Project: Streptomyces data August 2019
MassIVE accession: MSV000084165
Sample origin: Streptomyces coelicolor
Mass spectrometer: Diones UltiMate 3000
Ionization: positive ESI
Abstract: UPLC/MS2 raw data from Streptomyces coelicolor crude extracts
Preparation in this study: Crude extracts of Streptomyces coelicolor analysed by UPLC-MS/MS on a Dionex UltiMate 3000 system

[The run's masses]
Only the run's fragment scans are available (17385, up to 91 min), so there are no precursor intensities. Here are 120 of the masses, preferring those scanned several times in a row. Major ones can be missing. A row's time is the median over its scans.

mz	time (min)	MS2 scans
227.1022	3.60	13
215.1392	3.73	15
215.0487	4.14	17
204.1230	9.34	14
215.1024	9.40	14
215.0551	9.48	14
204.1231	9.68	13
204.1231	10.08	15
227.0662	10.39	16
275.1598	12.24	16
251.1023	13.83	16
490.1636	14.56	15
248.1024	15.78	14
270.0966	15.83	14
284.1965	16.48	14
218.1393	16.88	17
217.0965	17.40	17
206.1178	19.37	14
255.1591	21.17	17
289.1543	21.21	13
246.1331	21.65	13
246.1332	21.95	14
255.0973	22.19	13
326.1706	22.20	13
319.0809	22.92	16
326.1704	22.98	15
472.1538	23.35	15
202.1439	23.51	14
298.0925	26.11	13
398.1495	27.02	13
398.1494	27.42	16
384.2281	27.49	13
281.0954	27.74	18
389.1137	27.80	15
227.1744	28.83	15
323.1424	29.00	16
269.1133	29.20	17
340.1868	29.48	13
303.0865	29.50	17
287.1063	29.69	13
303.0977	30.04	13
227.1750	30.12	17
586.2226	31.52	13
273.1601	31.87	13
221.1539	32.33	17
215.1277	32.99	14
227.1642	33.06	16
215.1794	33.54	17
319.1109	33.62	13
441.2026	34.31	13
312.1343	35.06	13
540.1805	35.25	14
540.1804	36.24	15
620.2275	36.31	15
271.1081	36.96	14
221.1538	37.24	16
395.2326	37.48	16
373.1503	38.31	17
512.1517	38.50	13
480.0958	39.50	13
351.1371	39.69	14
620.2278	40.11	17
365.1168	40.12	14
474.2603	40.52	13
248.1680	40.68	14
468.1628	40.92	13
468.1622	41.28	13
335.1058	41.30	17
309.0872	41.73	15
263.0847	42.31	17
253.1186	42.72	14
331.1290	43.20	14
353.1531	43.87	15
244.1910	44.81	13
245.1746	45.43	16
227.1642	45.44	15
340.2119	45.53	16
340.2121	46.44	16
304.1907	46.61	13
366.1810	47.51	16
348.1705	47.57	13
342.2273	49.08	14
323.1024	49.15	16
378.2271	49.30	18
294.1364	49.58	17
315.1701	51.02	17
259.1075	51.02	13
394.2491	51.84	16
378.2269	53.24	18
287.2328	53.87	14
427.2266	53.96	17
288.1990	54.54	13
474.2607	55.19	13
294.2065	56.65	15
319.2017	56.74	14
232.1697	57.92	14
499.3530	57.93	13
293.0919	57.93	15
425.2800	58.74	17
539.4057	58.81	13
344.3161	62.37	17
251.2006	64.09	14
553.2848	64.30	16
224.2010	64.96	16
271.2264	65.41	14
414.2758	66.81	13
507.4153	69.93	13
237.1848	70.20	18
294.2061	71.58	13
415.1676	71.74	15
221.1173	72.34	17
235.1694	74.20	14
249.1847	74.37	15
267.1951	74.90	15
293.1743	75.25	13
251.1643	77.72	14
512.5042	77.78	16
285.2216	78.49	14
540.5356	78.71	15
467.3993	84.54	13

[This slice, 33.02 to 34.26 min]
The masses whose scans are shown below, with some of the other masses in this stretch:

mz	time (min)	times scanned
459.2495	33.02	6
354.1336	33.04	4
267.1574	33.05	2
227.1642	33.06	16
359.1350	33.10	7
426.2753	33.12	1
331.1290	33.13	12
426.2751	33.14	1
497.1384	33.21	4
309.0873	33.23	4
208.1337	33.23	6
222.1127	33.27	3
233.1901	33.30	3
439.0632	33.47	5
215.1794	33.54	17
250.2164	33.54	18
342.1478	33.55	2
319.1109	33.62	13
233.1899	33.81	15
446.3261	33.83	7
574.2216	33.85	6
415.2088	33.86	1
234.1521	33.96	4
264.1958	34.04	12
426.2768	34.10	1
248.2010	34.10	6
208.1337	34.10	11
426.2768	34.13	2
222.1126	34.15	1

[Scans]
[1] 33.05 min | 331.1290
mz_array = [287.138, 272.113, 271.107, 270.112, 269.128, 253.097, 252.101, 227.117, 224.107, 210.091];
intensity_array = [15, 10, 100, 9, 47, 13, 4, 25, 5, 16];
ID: Likely formula C17H18N2O5 ([M+H]+, ion C17H19N2O5+). Confidence 0.94.
Assigned peaks:
  210.091 C14H12NO+
  224.107 C15H14NO+
  227.117 C14H15N2O+
  253.097 C15H13N2O2+ (loss of C2H6O3)
  269.128 C16H17N2O2+ (loss of CH2O3)
  270.112 C16H16NO3+ (loss of CH3NO2)
  271.107 C15H15N2O3+ (loss of C2H4O2)
  287.138 C16H19N2O3+ (loss of CO2)

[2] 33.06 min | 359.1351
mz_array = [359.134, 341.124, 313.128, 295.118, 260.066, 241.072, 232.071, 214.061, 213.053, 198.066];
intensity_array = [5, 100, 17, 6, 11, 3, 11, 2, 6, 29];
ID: Likely formula C17H18N4O5 ([M+H]+, ion C17H19N4O5+). Confidence 0.98.
Assigned peaks:
  198.066 C11H8N3O+
  232.071 C11H10N3O3+
  260.066 C12H10N3O4+ (loss of C5H9NO)
  295.118 C16H15N4O2+ (loss of CH2O2 + H2O)
  313.128 C16H17N4O3+ (loss of CH2O2)
  341.124 C17H17N4O4+ (loss of H2O)
  359.134 C17H19N4O5+ precursor

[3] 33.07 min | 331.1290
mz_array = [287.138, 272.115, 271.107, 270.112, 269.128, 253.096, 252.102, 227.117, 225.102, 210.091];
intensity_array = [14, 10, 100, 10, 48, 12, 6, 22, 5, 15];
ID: Likely formula C17H18N2O5 ([M+H]+, ion C17H19N2O5+). Confidence 0.94.
Assigned peaks:
  210.091 C14H12NO+
  225.102 C14H13N2O+
  227.117 C14H15N2O+
  252.102 C16H14NO2+ (loss of CH5NO3)
  253.096 C15H13N2O2+ (loss of C2H6O3)
  269.128 C16H17N2O2+ (loss of CH2O3)
  270.112 C16H16NO3+ (loss of CH3NO2)
  271.107 C15H15N2O3+ (loss of C2H4O2)
  287.138 C16H19N2O3+ (loss of CO2)

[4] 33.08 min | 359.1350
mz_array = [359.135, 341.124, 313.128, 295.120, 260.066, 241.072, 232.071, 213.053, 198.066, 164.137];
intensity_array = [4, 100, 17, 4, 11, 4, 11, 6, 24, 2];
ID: Likely formula C17H18N4O5 ([M+H]+, ion C17H19N4O5+). Confidence 0.98.
Assigned peaks:
  198.066 C11H8N3O+
  232.071 C11H10N3O3+
  241.072 C12H9N4O2+
  260.066 C12H10N3O4+ (loss of C5H9NO)
  295.120 C16H15N4O2+ (loss of CH2O2 + H2O)
  313.128 C16H17N4O3+ (loss of CH2O2)
  341.124 C17H17N4O4+ (loss of H2O)
  359.135 C17H19N4O5+ precursor

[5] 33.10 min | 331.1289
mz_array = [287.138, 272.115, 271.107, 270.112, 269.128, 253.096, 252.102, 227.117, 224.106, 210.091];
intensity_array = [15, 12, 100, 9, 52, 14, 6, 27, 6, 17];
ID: Likely formula C17H18N2O5 ([M+H]+, ion C17H19N2O5+). Confidence 0.94.
Assigned peaks:
  210.091 C14H12NO+
  224.106 C15H14NO+
  227.117 C14H15N2O+
  252.102 C16H14NO2+ (loss of CH5NO3)
  253.096 C15H13N2O2+ (loss of C2H6O3)
  269.128 C16H17N2O2+ (loss of CH2O3)
  270.112 C16H16NO3+ (loss of CH3NO2)
  271.107 C15H15N2O3+ (loss of C2H4O2)
  287.138 C16H19N2O3+ (loss of CO2)

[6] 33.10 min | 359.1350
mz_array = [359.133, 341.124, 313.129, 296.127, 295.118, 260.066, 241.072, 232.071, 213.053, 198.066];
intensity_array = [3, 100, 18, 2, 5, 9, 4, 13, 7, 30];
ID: Likely formula C17H18N4O5 ([M+H]+, ion C17H19N4O5+). Confidence 0.98.
Assigned peaks:
  198.066 C11H8N3O+
  232.071 C11H10N3O3+
  260.066 C12H10N3O4+ (loss of C5H9NO)
  295.118 C16H15N4O2+ (loss of CH2O2 + H2O)
  313.129 C16H17N4O3+ (loss of CH2O2)
  341.124 C17H17N4O4+ (loss of H2O)
  359.133 C17H19N4O5+ precursor

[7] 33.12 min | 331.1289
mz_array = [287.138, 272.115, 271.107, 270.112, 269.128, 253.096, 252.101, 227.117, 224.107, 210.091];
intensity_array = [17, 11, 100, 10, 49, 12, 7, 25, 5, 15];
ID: Likely formula C17H18N2O5 ([M+H]+, ion C17H19N2O5+). Confidence 0.94.
Assigned peaks:
  210.091 C14H12NO+
  224.107 C15H14NO+
  227.117 C14H15N2O+
  252.101 C16H14NO2+ (loss of CH5NO3)
  253.096 C15H13N2O2+ (loss of C2H6O3)
  269.128 C16H17N2O2+ (loss of CH2O3)
  270.112 C16H16NO3+ (loss of CH3NO2)
  271.107 C15H15N2O3+ (loss of C2H4O2)
  287.138 C16H19N2O3+ (loss of CO2)

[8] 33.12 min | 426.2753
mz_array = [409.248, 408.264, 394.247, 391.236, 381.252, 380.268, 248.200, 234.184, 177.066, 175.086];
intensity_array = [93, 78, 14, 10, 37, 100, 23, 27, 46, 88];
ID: The ion is C25H36N3O3+. Confidence 1.00.
Assigned peaks:
  175.086 C10H11N2O+
  177.066 C9H9N2O2+
  234.184 C15H24NO+
  248.200 C16H26NO+
  380.268 C24H34N3O+ (loss of CH2O2)
  381.252 C24H33N2O2+ (loss of CH3NO)
  391.236 C25H31N2O2+ (loss of H2O + NH3)
  394.247 C24H32N3O2+ (loss of CH4O)
  408.264 C25H34N3O2+ (loss of H2O)
  409.248 C25H33N2O3+ (loss of NH3)

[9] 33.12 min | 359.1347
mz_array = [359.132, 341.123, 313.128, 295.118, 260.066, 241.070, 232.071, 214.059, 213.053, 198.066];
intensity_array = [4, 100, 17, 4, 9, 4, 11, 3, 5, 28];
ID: Likely formula C17H18N4O5 ([M+H]+, ion C17H19N4O5+). Confidence 0.98.
Assigned peaks:
  198.066 C11H8N3O+
  232.071 C11H10N3O3+
  260.066 C12H10N3O4+ (loss of C5H9NO)
  295.118 C16H15N4O2+ (loss of CH2O2 + H2O)
  313.128 C16H17N4O3+ (loss of CH2O2)
  341.123 C17H17N4O4+ (loss of H2O)
  359.132 C17H19N4O5+ precursor

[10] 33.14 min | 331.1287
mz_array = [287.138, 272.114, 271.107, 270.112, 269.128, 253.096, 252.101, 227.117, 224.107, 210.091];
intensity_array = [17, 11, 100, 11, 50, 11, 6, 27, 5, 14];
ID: Likely formula C17H18N2O5 ([M+H]+, ion C17H19N2O5+). Confidence 0.94.
Assigned peaks:
  210.091 C14H12NO+
  224.107 C15H14NO+
  227.117 C14H15N2O+
  252.101 C16H14NO2+ (loss of CH5NO3)
  253.096 C15H13N2O2+ (loss of C2H6O3)
  269.128 C16H17N2O2+ (loss of CH2O3)
  270.112 C16H16NO3+ (loss of CH3NO2)
  271.107 C15H15N2O3+ (loss of C2H4O2)
  287.138 C16H19N2O3+ (loss of CO2)

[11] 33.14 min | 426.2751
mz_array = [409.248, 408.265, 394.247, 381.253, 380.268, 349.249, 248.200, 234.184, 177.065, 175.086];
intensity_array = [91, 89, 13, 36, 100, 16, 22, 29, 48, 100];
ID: The ion is C25H36N3O3+. Confidence 1.00.
Assigned peaks:
  175.086 C10H11N2O+
  177.065 C9H9N2O2+
  234.184 C15H24NO+
  248.200 C16H26NO+
  349.249 C20H33N2O3+ (loss of C5H3N)
  380.268 C24H34N3O+ (loss of CH2O2)
  381.253 C24H33N2O2+ (loss of CH3NO)
  394.247 C24H32N3O2+ (loss of CH4O)
  408.265 C25H34N3O2+ (loss of H2O)
  409.248 C25H33N2O3+ (loss of NH3)

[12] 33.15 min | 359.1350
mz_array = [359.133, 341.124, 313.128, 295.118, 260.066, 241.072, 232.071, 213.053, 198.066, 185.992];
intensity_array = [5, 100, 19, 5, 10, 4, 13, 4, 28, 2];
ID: Likely formula C17H18N4O5 ([M+H]+, ion C17H19N4O5+). Confidence 0.98.
Assigned peaks:
  198.066 C11H8N3O+
  232.071 C11H10N3O3+
  260.066 C12H10N3O4+ (loss of C5H9NO)
  295.118 C16H15N4O2+ (loss of CH2O2 + H2O)
  313.128 C16H17N4O3+ (loss of CH2O2)
  341.124 C17H17N4O4+ (loss of H2O)
  359.133 C17H19N4O5+ precursor

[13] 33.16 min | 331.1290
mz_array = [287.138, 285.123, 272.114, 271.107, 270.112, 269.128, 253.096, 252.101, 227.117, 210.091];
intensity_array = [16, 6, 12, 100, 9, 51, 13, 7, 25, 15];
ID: Likely formula C17H18N2O5 ([M+H]+, ion C17H19N2O5+). Confidence 0.94.
Assigned peaks:
  210.091 C14H12NO+
  227.117 C14H15N2O+
  252.101 C16H14NO2+ (loss of CH5NO3)
  253.096 C15H13N2O2+ (loss of C2H6O3)
  269.128 C16H17N2O2+ (loss of CH2O3)
  270.112 C16H16NO3+ (loss of CH3NO2)
  271.107 C15H15N2O3+ (loss of C2H4O2)
  285.123 C16H17N2O3+ (loss of CH2O2)
  287.138 C16H19N2O3+ (loss of CO2)

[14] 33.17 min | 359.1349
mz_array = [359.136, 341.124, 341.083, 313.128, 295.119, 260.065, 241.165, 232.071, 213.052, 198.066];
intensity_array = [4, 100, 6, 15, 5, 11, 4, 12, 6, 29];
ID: Likely formula C17H18N4O5 ([M+H]+, ion C17H19N4O5+). Confidence 0.97.
Assigned peaks:
  198.066 C11H8N3O+
  232.071 C11H10N3O3+
  260.065 C12H10N3O4+ (loss of C5H9NO)
  295.119 C16H15N4O2+ (loss of CH2O2 + H2O)
  313.128 C16H17N4O3+ (loss of CH2O2)
  341.124 C17H17N4O4+ (loss of H2O)
  359.136 C17H19N4O5+ precursor

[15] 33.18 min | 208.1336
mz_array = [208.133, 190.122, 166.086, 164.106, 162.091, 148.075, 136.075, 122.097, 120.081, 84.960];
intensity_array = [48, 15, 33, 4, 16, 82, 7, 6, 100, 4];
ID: The ion is C12H18NO2+. Confidence 1.00.
Assigned peaks:
  120.081 C8H10N+ (loss of C4H8O2)
  122.097 C8H12N+ (loss of C4H6O2)
  136.075 C8H10NO+ (loss of C4H8O)
  148.075 C9H10NO+ (loss of C3H8O)
  162.091 C10H12NO+ (loss of C2H6O)
  166.086 C9H12NO2+ (loss of C3H6)
  190.122 C12H16NO+ (loss of H2O)
  208.133 C12H18NO2+ precursor

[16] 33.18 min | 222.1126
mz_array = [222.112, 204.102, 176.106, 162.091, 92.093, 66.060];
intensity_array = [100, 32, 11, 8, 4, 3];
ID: Likely formula C12H15NO3 ([M+H]+, ion C12H16NO3+). Confidence 0.88.
Assigned peaks:
  162.091 C10H12NO+ (loss of C2H4O2)
  176.106 C11H14NO+ (loss of CH2O2)
  204.102 C12H14NO2+ (loss of H2O)
  222.112 C12H16NO3+ precursor
Possible structures for C12H15NO3 [M+H]+ (probability):
  CC(=O)c1c(C(=O)O)c(C)n(C2CC2)c1C (18%)
  other (82%)

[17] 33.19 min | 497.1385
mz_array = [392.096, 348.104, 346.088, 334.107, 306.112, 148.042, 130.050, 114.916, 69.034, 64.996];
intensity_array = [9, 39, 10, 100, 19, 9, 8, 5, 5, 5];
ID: Tentative composition C25H25N2O7S+. Confidence 0.73.
Assigned peaks:
  69.034 C4H5O+
  130.050 C5H8NO3+
  148.042 C5H10NO2S+
  306.112 C19H16NO3+
  334.107 C20H16NO4+
  392.096 C22H18NO4S+

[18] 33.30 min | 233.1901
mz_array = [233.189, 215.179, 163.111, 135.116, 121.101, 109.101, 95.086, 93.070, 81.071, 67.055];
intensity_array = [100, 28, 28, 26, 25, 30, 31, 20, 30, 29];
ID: The ion is C16H25O+. Confidence 1.00.
Assigned peaks:
  67.055 C5H7+
  81.071 C6H9+
  93.070 C7H9+
  95.086 C7H11+
  109.101 C8H13+
  121.101 C9H13+
  135.116 C10H15+ (loss of C6H10O)
  163.111 C11H15O+ (loss of C5H10)
  215.179 C16H23+ (loss of H2O)
  233.189 C16H25O+ precursor

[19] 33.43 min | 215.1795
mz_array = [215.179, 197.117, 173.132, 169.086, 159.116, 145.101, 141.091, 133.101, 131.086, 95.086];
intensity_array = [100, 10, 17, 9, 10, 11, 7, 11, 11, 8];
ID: The ion is C16H23+. Confidence 0.99.
Assigned peaks:
  95.086 C7H11+
  131.086 C10H11+ (loss of C6H12)
  133.101 C10H13+ (loss of C6H10)
  145.101 C11H13+ (loss of C5H10)
  159.116 C12H15+ (loss of C4H8)
  173.132 C13H17+ (loss of C3H6)
  215.179 C16H23+ precursor

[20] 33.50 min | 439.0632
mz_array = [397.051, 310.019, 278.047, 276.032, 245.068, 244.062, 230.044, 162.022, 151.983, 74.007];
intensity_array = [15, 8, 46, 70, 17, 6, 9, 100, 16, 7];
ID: Candidate ion formulas, none certain: C18H19N2O7S2+ 0.10. Neutral losses: C2H2O to 397.051.

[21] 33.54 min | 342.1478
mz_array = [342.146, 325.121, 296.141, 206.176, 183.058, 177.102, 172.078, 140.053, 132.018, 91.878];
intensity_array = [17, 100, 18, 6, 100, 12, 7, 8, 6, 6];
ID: Likely formula C15H23N3O4S ([M+H]+, ion C15H24N3O4S+). Confidence 0.99.
Assigned peaks:
  140.053 C7H10NS+
  172.078 C8H14NOS+
  177.102 C10H13N2O+
  183.058 C8H11N2OS+
  296.141 C14H22N3O2S+ (loss of CH2O2)
  325.121 C15H21N2O4S+ (loss of NH3)
  342.146 C15H24N3O4S+ precursor

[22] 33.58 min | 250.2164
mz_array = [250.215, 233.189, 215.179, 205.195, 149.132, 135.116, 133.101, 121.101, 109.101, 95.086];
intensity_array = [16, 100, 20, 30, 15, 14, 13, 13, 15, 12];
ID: The ion is C16H28NO+. Confidence 0.99.
Assigned peaks:
  95.086 C7H11+
  109.101 C8H13+
  121.101 C9H13+
  133.101 C10H13+
  135.116 C10H15+
  149.132 C11H17+
  205.195 C15H25+ (loss of CH3NO)
  215.179 C16H23+ (loss of H2O + NH3)
  233.189 C16H25O+ (loss of NH3)
  250.215 C16H28NO+ precursor

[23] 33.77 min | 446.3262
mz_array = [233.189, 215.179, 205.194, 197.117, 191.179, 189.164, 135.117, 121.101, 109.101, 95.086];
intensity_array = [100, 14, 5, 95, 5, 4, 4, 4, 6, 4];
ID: The ion is C27H44NO4+. Confidence 0.98.
Assigned peaks:
  109.101 C8H13+
  191.179 C14H23+
  197.117 C11H17O3+
  205.194 C15H25+
  215.179 C16H23+
  233.189 C16H25O+

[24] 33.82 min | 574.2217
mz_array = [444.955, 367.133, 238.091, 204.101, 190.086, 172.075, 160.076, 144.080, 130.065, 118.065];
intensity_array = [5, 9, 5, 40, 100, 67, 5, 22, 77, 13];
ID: By mass alone: 130.065 C9H8N+, 118.065 C8H8N+. Commonly read as 130.065 (indole methylene), though other structures fit.

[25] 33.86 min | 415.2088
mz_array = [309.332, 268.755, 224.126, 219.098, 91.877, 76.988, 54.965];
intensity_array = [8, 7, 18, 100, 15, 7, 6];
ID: Tentative composition C22H32NaO6+. Confidence 0.73.
Assigned peaks:
  219.098 C11H16NaO3+

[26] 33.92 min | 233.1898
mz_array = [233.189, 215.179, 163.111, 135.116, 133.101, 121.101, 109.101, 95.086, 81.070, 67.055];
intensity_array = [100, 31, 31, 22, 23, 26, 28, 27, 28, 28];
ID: The ion is C16H25O+. Confidence 1.00.
Assigned peaks:
  67.055 C5H7+
  81.070 C6H9+
  95.086 C7H11+
  109.101 C8H13+
  121.101 C9H13+
  133.101 C10H13+
  135.116 C10H15+ (loss of C6H10O)
  163.111 C11H15O+ (loss of C5H10)
  215.179 C16H23+ (loss of H2O)
  233.189 C16H25O+ precursor

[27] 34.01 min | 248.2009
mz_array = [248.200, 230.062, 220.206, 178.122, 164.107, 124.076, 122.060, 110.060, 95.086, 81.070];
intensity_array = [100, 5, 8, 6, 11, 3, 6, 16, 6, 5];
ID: Likely formula C16H25NO ([M+H]+, ion C16H26NO+). Confidence 0.77.
Assigned peaks:
  81.070 C6H9+
  95.086 C7H11+
  110.060 C6H8NO+
  122.060 C7H8NO+
  124.076 C7H10NO+
  164.107 C10H14NO+ (loss of C6H12)
  178.122 C11H16NO+ (loss of C5H10)
  220.206 C15H26N+ (loss of CO)
  248.200 C16H26NO+ precursor

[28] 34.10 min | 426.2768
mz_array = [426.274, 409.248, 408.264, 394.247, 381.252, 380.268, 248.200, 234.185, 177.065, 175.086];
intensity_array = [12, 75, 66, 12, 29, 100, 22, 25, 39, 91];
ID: The ion is C25H36N3O3+. Confidence 1.00.
Assigned peaks:
  175.086 C10H11N2O+
  177.065 C9H9N2O2+
  234.185 C15H24NO+
  248.200 C16H26NO+
  380.268 C24H34N3O+ (loss of CH2O2)
  381.252 C24H33N2O2+ (loss of CH3NO)
  394.247 C24H32N3O2+ (loss of CH4O)
  408.264 C25H34N3O2+ (loss of H2O)
  409.248 C25H33N2O3+ (loss of NH3)
  426.274 C25H36N3O3+ precursor

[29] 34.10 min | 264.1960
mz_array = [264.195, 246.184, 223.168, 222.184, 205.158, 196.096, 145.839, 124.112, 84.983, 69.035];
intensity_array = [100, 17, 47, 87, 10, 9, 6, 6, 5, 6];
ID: The ion is C16H26NO2+. Confidence 0.99.
Assigned peaks:
  69.035 C4H5O+
  124.112 C8H14N+
  205.158 C14H21O+ (loss of C2H5NO)
  222.184 C14H24NO+ (loss of C2H2O)
  223.168 C14H23O2+ (loss of C2H3N)
  246.184 C16H24NO+ (loss of H2O)
  264.195 C16H26NO2+ precursor

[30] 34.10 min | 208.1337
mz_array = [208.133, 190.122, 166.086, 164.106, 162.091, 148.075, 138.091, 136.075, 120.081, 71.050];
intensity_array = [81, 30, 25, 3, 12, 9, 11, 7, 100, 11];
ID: The ion is C12H18NO2+. Confidence 1.00.
Assigned peaks:
  71.050 C4H7O+
  120.081 C8H10N+ (loss of C4H8O2)
  136.075 C8H10NO+ (loss of C4H8O)
  138.091 C8H12NO+ (loss of C4H6O)
  148.075 C9H10NO+ (loss of C3H8O)
  162.091 C10H12NO+ (loss of C2H6O)
  166.086 C9H12NO2+ (loss of C3H6)
  190.122 C12H16NO+ (loss of H2O)
  208.133 C12H18NO2+ precursor

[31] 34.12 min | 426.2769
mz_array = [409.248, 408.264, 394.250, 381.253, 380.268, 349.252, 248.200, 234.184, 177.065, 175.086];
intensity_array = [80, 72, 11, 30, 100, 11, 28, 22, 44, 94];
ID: The ion is C25H36N3O3+. Confidence 1.00.
Assigned peaks:
  175.086 C10H11N2O+
  177.065 C9H9N2O2+
  234.184 C15H24NO+
  248.200 C16H26NO+
  380.268 C24H34N3O+ (loss of CH2O2)
  381.253 C24H33N2O2+ (loss of CH3NO)
  394.250 C24H32N3O2+ (loss of CH4O)
  408.264 C25H34N3O2+ (loss of H2O)
  409.248 C25H33N2O3+ (loss of NH3)

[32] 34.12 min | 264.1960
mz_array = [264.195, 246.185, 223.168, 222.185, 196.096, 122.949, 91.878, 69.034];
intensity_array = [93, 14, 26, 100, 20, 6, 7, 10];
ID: Likely formula C16H25NO2 ([M+H]+, ion C16H26NO2+). Confidence 0.86.
Assigned peaks:
  69.034 C4H5O+
  222.185 C14H24NO+ (loss of C2H2O)
  223.168 C14H23O2+ (loss of C2H3N)
  246.185 C16H24NO+ (loss of H2O)
  264.195 C16H26NO2+ precursor

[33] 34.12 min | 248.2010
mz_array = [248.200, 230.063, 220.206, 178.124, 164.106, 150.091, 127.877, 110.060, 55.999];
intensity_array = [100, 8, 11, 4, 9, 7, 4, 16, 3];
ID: The ion is C16H26NO+. Confidence 0.99.
Assigned peaks:
  110.060 C6H8NO+
  150.091 C9H12NO+ (loss of C7H14)
  164.106 C10H14NO+ (loss of C6H12)
  178.124 C11H16NO+ (loss of C5H10)
  220.206 C15H26N+ (loss of CO)
  248.200 C16H26NO+ precursor
Possible structures for C16H25NO [M+H]+ (probability):
  CCCCCC=CCCCNc1ccc(O)cc1 (24%)
  CCCCCCCCCC=Cc1ccc(C=O)[nH]1 (in silico) (4%)
  other (72%)

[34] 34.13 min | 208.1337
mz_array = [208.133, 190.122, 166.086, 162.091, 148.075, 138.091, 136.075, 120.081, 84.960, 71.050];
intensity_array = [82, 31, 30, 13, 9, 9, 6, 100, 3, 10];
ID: The ion is C12H18NO2+. Confidence 1.00.
Assigned peaks:
  71.050 C4H7O+
  120.081 C8H10N+ (loss of C4H8O2)
  136.075 C8H10NO+ (loss of C4H8O)
  138.091 C8H12NO+ (loss of C4H6O)
  148.075 C9H10NO+ (loss of C3H8O)
  162.091 C10H12NO+ (loss of C2H6O)
  166.086 C9H12NO2+ (loss of C3H6)
  190.122 C12H16NO+ (loss of H2O)
  208.133 C12H18NO2+ precursor

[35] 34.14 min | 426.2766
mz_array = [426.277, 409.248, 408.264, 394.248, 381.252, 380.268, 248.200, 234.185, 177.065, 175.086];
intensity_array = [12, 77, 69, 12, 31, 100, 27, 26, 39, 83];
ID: The ion is C25H36N3O3+. Confidence 1.00.
Assigned peaks:
  175.086 C10H11N2O+
  177.065 C9H9N2O2+
  234.185 C15H24NO+
  248.200 C16H26NO+
  380.268 C24H34N3O+ (loss of CH2O2)
  381.252 C24H33N2O2+ (loss of CH3NO)
  394.248 C24H32N3O2+ (loss of CH4O)
  408.264 C25H34N3O2+ (loss of H2O)
  409.248 C25H33N2O3+ (loss of NH3)
  426.277 C25H36N3O3+ precursor

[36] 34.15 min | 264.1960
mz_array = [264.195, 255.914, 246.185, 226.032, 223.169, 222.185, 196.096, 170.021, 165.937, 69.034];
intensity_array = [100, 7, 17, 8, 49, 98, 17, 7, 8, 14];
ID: The ion is C16H26NO2+. This scan alone may not settle the call. Confidence 0.98.
Assigned peaks:
  69.034 C4H5O+
  222.185 C14H24NO+ (loss of C2H2O)
  223.169 C14H23O2+ (loss of C2H3N)
  246.185 C16H24NO+ (loss of H2O)
  264.195 C16H26NO2+ precursor

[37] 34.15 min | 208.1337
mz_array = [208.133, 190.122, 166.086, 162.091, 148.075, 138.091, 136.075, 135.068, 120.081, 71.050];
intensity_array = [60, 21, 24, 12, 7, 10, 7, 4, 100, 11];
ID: The ion is C12H18NO2+. Confidence 1.00.
Assigned peaks:
  71.050 C4H7O+
  120.081 C8H10N+ (loss of C4H8O2)
  136.075 C8H10NO+ (loss of C4H8O)
  138.091 C8H12NO+ (loss of C4H6O)
  148.075 C9H10NO+ (loss of C3H8O)
  162.091 C10H12NO+ (loss of C2H6O)
  166.086 C9H12NO2+ (loss of C3H6)
  190.122 C12H16NO+ (loss of H2O)
  208.133 C12H18NO2+ precursor

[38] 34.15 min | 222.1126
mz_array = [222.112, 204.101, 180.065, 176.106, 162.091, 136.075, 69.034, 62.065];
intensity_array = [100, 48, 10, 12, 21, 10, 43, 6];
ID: The ion is C12H16NO3+. Confidence 1.00.
Assigned peaks:
  69.034 C4H5O+
  136.075 C8H10NO+ (loss of C4H6O2)
  162.091 C10H12NO+ (loss of C2H4O2)
  176.106 C11H14NO+ (loss of CH2O2)
  180.065 C9H10NO3+ (loss of C3H6)
  204.101 C12H14NO2+ (loss of H2O)
  222.112 C12H16NO3+ precursor

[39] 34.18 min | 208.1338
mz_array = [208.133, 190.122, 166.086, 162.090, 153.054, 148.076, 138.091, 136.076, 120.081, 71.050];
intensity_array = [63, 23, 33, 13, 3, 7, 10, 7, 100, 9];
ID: The ion is C12H18NO2+. Confidence 1.00.
Assigned peaks:
  71.050 C4H7O+
  120.081 C8H10N+ (loss of C4H8O2)
  136.076 C8H10NO+ (loss of C4H8O)
  138.091 C8H12NO+ (loss of C4H6O)
  148.076 C9H10NO+ (loss of C3H8O)
  162.090 C10H12NO+ (loss of C2H6O)
  166.086 C9H12NO2+ (loss of C3H6)
  190.122 C12H16NO+ (loss of H2O)
  208.133 C12H18NO2+ precursor

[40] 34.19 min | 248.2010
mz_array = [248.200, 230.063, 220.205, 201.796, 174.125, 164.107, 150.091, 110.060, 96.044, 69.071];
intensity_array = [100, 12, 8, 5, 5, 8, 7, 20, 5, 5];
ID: The ion is C16H26NO+. Confidence 0.99.
Assigned peaks:
  69.071 C5H9+
  96.044 C5H6NO+
  110.060 C6H8NO+
  150.091 C9H12NO+ (loss of C7H14)
  164.107 C10H14NO+ (loss of C6H12)
  220.205 C15H26N+ (loss of CO)
  248.200 C16H26NO+ precursor
Possible structures for C16H25NO [M+H]+ (probability):
  CCCCCC=CCCCNc1ccc(O)cc1 (24%)
  CCCCCCCCCC=Cc1ccc(C=O)[nH]1 (in silico) (4%)
  other (72%)

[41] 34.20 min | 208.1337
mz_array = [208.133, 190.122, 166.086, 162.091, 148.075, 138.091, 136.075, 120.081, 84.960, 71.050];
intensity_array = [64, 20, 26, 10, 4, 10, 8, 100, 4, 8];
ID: The ion is C12H18NO2+. Confidence 1.00.
Assigned peaks:
  71.050 C4H7O+
  120.081 C8H10N+ (loss of C4H8O2)
  136.075 C8H10NO+ (loss of C4H8O)
  138.091 C8H12NO+ (loss of C4H6O)
  148.075 C9H10NO+ (loss of C3H8O)
  162.091 C10H12NO+ (loss of C2H6O)
  166.086 C9H12NO2+ (loss of C3H6)
  190.122 C12H16NO+ (loss of H2O)
  208.133 C12H18NO2+ precursor

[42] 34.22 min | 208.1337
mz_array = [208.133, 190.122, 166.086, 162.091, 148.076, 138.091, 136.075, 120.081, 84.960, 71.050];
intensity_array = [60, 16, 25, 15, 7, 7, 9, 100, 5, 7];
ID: The ion is C12H18NO2+. Confidence 1.00.
Assigned peaks:
  71.050 C4H7O+
  120.081 C8H10N+ (loss of C4H8O2)
  136.075 C8H10NO+ (loss of C4H8O)
  138.091 C8H12NO+ (loss of C4H6O)
  148.076 C9H10NO+ (loss of C3H8O)
  162.091 C10H12NO+ (loss of C2H6O)
  166.086 C9H12NO2+ (loss of C3H6)
  190.122 C12H16NO+ (loss of H2O)
  208.133 C12H18NO2+ precursor

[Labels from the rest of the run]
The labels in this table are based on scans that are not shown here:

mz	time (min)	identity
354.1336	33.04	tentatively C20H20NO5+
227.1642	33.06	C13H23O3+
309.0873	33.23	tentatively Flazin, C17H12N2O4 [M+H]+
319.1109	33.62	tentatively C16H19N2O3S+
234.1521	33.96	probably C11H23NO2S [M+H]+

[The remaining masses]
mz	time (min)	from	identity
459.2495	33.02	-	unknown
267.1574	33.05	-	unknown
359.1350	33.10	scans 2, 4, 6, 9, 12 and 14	probably C17H18N4O5 [M+H]+
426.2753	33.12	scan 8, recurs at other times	C25H36N3O3+ (perhaps background, or a peak's tail)
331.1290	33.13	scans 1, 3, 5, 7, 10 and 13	probably C17H18N2O5 [M+H]+
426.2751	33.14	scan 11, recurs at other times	C25H36N3O3+ (perhaps background, or a peak's tail)
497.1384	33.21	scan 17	tentatively C25H25N2O7S+
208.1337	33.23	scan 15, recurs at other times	C12H18NO2+ (perhaps background, or a peak's tail)
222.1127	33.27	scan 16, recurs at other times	probably C12H15NO3 [M+H]+ (perhaps background, or a peak's tail)
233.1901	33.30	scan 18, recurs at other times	C16H25O+ (perhaps background, or a peak's tail)
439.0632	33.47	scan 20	unknown
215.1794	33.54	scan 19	C16H23+
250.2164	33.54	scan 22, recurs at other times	C16H28NO+ (perhaps background, or a peak's tail)
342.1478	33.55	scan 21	probably C15H23N3O4S [M+H]+
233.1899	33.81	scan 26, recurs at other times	C16H25O+ (perhaps background, or a peak's tail)
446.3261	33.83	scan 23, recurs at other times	C27H44NO4+ (perhaps background, or a peak's tail)
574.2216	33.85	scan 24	unknown
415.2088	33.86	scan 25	tentatively C22H32NaO6+
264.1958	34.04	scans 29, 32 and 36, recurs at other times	probably C16H25NO2 [M+H]+ (perhaps background, or a peak's tail)
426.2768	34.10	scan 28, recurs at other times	C25H36N3O3+ (perhaps background, or a peak's tail)
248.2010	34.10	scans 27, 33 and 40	probably C16H25NO [M+H]+
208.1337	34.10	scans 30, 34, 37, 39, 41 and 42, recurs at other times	C12H18NO2+ (perhaps background, or a peak's tail)
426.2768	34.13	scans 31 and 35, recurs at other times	C25H36N3O3+ (perhaps background, or a peak's tail)
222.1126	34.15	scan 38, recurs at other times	C12H16NO3+ (perhaps background, or a peak's tail)